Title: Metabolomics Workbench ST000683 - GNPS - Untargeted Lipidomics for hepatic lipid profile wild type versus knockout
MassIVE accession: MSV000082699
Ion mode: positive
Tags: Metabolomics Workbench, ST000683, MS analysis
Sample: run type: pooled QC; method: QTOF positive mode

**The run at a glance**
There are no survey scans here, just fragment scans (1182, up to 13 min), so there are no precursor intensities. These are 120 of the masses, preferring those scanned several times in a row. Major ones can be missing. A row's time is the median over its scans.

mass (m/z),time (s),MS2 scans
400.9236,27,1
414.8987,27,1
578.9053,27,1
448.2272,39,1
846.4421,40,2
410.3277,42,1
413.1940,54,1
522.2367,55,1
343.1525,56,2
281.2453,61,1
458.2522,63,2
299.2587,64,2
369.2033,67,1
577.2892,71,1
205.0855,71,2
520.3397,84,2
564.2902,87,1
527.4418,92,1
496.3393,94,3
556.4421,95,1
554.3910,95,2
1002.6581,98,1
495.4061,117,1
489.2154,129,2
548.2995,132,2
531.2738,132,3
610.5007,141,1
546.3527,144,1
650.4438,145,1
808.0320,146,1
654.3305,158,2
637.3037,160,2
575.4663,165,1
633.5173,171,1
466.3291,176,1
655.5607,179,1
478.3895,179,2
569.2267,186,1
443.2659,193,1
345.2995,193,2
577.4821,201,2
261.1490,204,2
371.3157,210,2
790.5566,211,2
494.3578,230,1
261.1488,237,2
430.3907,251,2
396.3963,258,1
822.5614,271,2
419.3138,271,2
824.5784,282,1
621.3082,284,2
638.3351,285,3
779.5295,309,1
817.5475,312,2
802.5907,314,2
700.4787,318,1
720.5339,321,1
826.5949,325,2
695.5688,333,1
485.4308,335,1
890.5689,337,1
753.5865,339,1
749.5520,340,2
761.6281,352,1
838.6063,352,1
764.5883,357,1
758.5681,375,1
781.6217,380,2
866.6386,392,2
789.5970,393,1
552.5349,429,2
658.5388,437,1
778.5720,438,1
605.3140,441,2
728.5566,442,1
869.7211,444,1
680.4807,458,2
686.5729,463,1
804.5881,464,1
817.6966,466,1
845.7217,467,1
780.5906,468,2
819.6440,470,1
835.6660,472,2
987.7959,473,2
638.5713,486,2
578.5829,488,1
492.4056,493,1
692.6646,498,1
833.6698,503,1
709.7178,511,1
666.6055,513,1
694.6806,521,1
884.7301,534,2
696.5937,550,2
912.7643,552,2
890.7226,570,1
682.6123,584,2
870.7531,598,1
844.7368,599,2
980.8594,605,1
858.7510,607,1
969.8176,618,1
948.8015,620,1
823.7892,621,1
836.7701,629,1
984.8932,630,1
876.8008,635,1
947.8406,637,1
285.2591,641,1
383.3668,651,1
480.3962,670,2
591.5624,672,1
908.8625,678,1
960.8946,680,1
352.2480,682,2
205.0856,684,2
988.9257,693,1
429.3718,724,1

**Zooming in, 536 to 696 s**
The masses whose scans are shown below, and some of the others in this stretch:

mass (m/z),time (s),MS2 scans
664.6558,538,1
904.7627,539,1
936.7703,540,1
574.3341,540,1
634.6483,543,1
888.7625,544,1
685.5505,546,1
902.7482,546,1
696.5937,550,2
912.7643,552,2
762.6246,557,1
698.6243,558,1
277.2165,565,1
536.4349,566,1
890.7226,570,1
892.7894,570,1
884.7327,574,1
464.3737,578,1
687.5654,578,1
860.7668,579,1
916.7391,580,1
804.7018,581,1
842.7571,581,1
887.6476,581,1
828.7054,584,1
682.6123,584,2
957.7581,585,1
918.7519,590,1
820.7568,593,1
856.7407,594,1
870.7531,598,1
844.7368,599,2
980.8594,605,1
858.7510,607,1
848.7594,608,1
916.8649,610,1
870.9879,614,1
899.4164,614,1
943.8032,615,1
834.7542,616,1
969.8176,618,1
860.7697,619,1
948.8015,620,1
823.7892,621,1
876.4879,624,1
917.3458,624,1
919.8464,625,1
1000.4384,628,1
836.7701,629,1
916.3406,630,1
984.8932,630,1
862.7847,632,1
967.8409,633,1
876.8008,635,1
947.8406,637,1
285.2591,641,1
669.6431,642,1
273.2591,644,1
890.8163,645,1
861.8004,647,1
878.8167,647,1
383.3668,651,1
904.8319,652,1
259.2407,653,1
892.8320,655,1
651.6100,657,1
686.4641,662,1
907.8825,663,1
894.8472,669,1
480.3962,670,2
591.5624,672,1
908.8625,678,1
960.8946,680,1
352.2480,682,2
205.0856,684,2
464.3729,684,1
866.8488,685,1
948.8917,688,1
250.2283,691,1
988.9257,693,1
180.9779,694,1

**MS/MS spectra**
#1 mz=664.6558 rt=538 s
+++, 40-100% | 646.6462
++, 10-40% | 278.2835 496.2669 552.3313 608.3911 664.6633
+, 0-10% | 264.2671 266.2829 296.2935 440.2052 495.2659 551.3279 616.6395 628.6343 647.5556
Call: Mass differences fit H2O to 646.6462. Ranked ion formulas (unconfirmed): C43H86NO3+, score 0.82. If right, neutral C43H85NO3, [M+H]+. Assuming C43H86NO3+: assigned product ions: 646.6462 C43H84NO2+, 296.2935 C19H38NO+, 278.2835 C19H36N+.

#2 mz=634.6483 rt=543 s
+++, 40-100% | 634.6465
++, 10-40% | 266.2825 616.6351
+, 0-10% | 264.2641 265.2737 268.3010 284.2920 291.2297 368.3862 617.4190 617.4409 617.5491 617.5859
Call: Ion formula probably C42H84NO2+. This scan alone may not settle the call.

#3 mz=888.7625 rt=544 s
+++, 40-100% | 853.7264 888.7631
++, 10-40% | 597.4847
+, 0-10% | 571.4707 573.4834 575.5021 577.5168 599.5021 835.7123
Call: C55H102NO7+; most likely C55H98O7 as [M+NH4]+. No structure assigned. Confidence 0.99. Class: Glycerolipids.
Fragment ions:
- m/z 888.7631 C55H102NO7+ precursor
- m/z 853.7264 C55H97O6+ (H2O + NH3 lost)
- m/z 575.5021 C37H67O4+

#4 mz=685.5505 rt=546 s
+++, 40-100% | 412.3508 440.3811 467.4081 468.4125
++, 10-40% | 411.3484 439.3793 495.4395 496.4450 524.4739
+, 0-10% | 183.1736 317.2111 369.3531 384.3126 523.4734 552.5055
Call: Ion formula probably C45H74NaO3+. This ion alone may not settle the call. Some main peaks are unassigned, so the spectrum may be mixed.

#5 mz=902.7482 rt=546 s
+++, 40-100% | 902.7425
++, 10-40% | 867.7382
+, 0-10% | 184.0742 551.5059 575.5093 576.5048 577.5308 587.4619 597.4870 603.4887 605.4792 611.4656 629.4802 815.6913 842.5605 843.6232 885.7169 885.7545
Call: The ion is C55H100NO8+. This scan alone may not settle the call.

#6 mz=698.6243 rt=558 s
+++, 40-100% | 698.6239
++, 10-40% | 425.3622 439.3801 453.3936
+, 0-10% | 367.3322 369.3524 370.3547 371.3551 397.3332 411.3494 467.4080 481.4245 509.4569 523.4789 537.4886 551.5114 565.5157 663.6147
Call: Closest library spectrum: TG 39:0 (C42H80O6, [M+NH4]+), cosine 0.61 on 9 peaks; too weak to name it.

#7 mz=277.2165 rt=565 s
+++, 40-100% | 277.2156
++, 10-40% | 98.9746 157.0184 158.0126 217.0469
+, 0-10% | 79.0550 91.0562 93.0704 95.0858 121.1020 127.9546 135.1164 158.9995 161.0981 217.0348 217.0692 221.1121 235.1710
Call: Ion formula probably C18H29O2+. This scan alone may not settle the call.

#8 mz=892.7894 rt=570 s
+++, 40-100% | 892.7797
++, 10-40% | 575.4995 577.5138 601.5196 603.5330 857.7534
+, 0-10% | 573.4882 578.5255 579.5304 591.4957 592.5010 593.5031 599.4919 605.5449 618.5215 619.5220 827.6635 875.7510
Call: Ion formula probably C55H104NO7+. The selected precursor is its M+2 isotope peak.

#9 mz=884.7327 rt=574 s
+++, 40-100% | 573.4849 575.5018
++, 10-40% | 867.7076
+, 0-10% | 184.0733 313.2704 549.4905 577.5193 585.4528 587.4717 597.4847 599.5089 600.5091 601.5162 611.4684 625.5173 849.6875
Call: Ion formula probably C55H98NO7+.
Fragment ions:
- m/z 867.7076 C55H95O7+ (NH3 lost)
- m/z 625.5173 C41H69O4+
- m/z 611.4684 C39H63O5+
- m/z 601.5162 C39H69O4+
- m/z 577.5193 C37H69O4+
- m/z 575.5018 C37H67O4+
- m/z 573.4849 C37H65O4+

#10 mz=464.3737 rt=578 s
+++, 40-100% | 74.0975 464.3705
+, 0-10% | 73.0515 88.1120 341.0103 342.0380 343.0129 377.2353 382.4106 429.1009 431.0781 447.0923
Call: Ion formula probably C28H50NO4+. This scan alone may not settle the call.

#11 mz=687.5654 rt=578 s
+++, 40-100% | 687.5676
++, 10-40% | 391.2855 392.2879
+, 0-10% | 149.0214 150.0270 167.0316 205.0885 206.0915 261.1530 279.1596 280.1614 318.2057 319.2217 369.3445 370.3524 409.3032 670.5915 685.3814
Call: The ion is C45H76NaO3+. This ion alone may not settle the call.

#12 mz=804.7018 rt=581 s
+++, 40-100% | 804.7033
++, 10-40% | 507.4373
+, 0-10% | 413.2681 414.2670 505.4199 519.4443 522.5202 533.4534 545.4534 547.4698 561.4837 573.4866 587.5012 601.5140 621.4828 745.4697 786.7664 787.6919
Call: Ion formula probably C50H94NO6+. This scan alone may not settle the call.

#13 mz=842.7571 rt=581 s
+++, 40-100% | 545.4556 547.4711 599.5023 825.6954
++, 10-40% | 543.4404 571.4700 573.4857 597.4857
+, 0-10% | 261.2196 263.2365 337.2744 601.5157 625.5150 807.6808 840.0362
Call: Ion formula probably C54H100NO5+. This ion alone may not settle the call. Confidence 0.74.
Fragment ions:
- m/z 601.5157 C39H69O4+
- m/z 599.5023 C39H67O4+
- m/z 573.4857 C37H65O4+
- m/z 571.4700 C37H63O4+
- m/z 547.4711 C35H63O4+
- m/z 545.4556 C35H61O4+
- m/z 543.4404 C35H59O4+

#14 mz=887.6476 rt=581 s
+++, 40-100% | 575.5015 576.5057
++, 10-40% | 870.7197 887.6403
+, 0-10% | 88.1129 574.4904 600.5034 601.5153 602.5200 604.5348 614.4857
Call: Ion formula probably C55H92KO6+. This ion alone may not settle the call. Confidence 0.54.
Fragment ions:
- m/z 576.5057 C39H69K+•
- m/z 575.5015 C37H67O4+

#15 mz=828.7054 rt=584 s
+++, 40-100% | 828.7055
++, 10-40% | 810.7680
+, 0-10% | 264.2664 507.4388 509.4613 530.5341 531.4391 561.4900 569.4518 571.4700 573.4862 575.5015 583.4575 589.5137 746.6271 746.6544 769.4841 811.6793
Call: Ion formula probably C52H94NO6+. Confidence 0.80.
Fragment ions:
- m/z 828.7055 C52H94NO6+ precursor
- m/z 811.6793 C52H91O6+ (NH3 lost)
- m/z 746.6544 C51H86O3+•
- m/z 746.6271 C46H84NO6+ (C6H10 lost)
- m/z 583.4575 C37H61NO4+•
- m/z 575.5015 C37H67O4+
- m/z 573.4862 C37H65O4+
- m/z 571.4700 C37H63O4+
- m/z 561.4900 C36H65O4+
- m/z 531.4391 C34H59O4+
- m/z 509.4613 C35H59NO+•
- m/z 507.4388 C32H59O4+

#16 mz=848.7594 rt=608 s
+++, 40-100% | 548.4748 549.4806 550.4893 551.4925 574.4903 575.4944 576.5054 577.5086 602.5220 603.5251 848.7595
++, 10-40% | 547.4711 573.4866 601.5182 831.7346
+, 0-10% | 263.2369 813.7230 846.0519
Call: The ion is C53H100NO6+. The selected precursor is its M+2 isotope peak.

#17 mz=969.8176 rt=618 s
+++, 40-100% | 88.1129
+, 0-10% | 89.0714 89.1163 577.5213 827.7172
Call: Fragments with one fitting formula: 89.0714 C3H9N2O+, 88.1129 C5H14N+.

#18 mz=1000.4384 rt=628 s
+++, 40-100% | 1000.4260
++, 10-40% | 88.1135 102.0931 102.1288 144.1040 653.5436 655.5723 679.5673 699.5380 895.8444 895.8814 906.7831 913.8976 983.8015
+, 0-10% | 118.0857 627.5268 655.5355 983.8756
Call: Fragments with one fitting formula: 118.0857 C5H12NO2+.

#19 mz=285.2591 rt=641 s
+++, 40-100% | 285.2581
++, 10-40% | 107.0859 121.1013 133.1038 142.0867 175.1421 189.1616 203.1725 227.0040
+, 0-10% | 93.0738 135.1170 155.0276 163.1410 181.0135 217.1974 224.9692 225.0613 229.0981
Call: Mass differences fit C5H8 to 217.1974. Fragments with one fitting formula: 135.1170 C10H15+, 121.1013 C9H13+, 107.0859 C8H11+.

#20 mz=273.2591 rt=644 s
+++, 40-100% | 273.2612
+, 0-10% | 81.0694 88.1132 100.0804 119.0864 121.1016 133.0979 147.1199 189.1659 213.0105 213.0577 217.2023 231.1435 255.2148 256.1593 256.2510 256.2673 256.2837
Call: Fragments with one fitting formula: 121.1016 C9H13+, 119.0864 C9H11+, 81.0694 C6H9+.

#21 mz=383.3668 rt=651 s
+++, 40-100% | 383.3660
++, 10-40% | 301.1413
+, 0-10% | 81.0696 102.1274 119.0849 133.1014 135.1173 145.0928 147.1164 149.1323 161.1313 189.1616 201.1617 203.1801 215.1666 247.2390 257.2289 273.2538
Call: Fragments with one fitting formula: 149.1323 C11H17+, 147.1164 C11H15+, 135.1173 C10H15+, 133.1014 C10H13+, 119.0849 C9H11+, 102.1274 C6H16N+, 81.0696 C6H9+.

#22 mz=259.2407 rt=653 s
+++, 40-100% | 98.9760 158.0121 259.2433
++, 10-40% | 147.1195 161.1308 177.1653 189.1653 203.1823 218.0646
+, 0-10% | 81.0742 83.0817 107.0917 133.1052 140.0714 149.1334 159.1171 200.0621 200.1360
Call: Fragments with one fitting formula: 159.1171 C12H15+.

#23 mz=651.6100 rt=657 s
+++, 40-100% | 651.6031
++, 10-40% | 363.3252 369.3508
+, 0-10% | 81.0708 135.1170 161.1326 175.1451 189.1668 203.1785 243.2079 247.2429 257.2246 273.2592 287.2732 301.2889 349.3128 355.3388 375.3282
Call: Tentatively the lipid CE 18:1 (C45H78O2, [M+H]+). Confidence 0.60.
Fragment ions:
- m/z 651.6031 C45H79O2+ precursor
- m/z 375.3282 C25H43O2+
- m/z 369.3508 C27H45+
- m/z 363.3252 C24H43O2+
- m/z 287.2732 C21H35+
- m/z 81.0708 C6H9+

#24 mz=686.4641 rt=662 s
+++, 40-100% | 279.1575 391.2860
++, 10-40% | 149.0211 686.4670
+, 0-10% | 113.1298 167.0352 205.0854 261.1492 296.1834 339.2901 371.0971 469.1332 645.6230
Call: Ion formula probably C40H64NO8+. This ion alone may not settle the call. Confidence 0.59.
Fragment ions:
- m/z 686.4670 C40H64NO8+ precursor
- m/z 391.2860 C24H39O4+
- m/z 261.1492 C16H21O3+
- m/z 205.0854 C12H13O3+

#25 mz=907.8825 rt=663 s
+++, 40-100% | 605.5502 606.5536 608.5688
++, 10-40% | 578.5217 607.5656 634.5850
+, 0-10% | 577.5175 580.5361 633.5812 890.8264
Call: Ion formula probably C57H115N2O5+. This ion alone may not settle the call.

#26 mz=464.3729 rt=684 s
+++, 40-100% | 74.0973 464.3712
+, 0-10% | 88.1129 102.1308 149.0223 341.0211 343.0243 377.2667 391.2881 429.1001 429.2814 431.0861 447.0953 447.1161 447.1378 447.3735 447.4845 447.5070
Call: Ion formula probably C28H50NO4+. Confidence 0.77.
Fragment ions:
- m/z 464.3712 C28H50NO4+ precursor
- m/z 88.1129 C5H14N+
- m/z 74.0973 C4H12N+

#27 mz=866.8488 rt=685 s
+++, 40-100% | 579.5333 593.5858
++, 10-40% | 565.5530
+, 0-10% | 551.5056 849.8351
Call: Not annotated.

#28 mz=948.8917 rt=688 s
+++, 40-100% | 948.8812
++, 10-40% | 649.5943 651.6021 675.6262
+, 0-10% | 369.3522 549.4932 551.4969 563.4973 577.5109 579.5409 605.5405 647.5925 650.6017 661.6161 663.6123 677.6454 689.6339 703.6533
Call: The ion is C60H118NO6+. This scan alone may not settle the call.

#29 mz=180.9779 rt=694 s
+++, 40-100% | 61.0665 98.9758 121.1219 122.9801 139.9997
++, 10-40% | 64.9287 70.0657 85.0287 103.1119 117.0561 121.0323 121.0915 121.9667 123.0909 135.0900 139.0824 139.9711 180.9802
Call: Reads as inorganic or metal-containing ion. This scan alone may not settle the call. Confidence 0.78.

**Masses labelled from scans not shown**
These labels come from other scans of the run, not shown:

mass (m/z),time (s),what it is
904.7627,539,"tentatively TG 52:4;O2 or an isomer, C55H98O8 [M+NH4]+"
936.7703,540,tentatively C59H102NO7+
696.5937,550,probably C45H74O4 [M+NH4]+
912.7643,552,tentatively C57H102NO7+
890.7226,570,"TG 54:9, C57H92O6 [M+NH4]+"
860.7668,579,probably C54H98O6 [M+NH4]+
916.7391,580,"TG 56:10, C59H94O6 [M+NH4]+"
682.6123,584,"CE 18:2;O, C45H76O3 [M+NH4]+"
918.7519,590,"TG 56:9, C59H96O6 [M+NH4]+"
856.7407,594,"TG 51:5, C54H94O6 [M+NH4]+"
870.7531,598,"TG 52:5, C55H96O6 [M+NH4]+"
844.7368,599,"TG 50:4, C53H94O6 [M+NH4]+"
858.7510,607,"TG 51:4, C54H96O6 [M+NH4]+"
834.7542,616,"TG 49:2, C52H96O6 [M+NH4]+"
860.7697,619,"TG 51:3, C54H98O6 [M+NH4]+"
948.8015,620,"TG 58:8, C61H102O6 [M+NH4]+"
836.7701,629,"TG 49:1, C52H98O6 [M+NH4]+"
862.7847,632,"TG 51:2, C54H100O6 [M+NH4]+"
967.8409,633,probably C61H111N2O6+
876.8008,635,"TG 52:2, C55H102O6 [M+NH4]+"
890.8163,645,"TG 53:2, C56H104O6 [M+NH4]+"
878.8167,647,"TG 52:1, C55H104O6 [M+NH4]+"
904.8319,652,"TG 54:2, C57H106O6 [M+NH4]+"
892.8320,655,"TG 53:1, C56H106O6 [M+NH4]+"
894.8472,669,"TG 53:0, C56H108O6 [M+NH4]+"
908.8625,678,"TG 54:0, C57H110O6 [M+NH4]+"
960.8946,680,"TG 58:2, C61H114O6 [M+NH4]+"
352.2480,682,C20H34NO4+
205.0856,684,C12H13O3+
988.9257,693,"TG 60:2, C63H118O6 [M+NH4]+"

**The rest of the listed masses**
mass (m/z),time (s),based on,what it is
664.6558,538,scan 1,unlabelled
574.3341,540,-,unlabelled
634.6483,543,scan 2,tentatively C42H84NO2+
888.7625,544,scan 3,probably C55H98O7 [M+NH4]+
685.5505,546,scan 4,tentatively C45H74NaO3+ (the spectrum may be mixed)
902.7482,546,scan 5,probably C55H100NO8+
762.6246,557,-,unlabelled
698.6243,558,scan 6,unlabelled
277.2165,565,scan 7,tentatively C18H29O2+
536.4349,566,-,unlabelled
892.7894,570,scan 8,perhaps an isotope peak of C55H104NO7+
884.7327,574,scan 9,tentatively C55H98NO7+
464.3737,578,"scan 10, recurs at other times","tentatively C28H50NO4+ (perhaps background, or a peak's tail)"
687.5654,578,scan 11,probably C45H76NaO3+
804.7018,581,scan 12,tentatively C50H94NO6+
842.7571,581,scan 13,tentatively C54H100NO5+
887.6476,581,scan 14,tentatively C55H92KO6+
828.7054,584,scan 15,tentatively C52H94NO6+
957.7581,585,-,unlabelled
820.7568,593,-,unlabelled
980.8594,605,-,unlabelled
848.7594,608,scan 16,perhaps an isotope peak of C53H100NO6+
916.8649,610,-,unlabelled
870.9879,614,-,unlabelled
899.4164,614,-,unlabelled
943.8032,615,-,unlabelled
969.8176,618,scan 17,unlabelled
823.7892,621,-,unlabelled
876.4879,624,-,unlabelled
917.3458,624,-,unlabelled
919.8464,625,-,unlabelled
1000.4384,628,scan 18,unlabelled
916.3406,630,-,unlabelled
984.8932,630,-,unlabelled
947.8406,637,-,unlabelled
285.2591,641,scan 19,unlabelled
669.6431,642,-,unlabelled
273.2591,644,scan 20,unlabelled
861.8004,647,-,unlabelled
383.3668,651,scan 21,unlabelled
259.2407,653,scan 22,unlabelled
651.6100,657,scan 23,"tentatively CE 18:1, C45H78O2 [M+H]+"
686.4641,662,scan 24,tentatively C40H64NO8+
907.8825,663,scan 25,tentatively C57H115N2O5+
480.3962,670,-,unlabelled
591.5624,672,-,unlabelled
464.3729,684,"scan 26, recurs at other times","tentatively C28H50NO4+ (perhaps background, or a peak's tail)"
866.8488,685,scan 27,unlabelled
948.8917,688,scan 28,probably C60H118NO6+
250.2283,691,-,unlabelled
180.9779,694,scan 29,probably an inorganic or metal-containing ion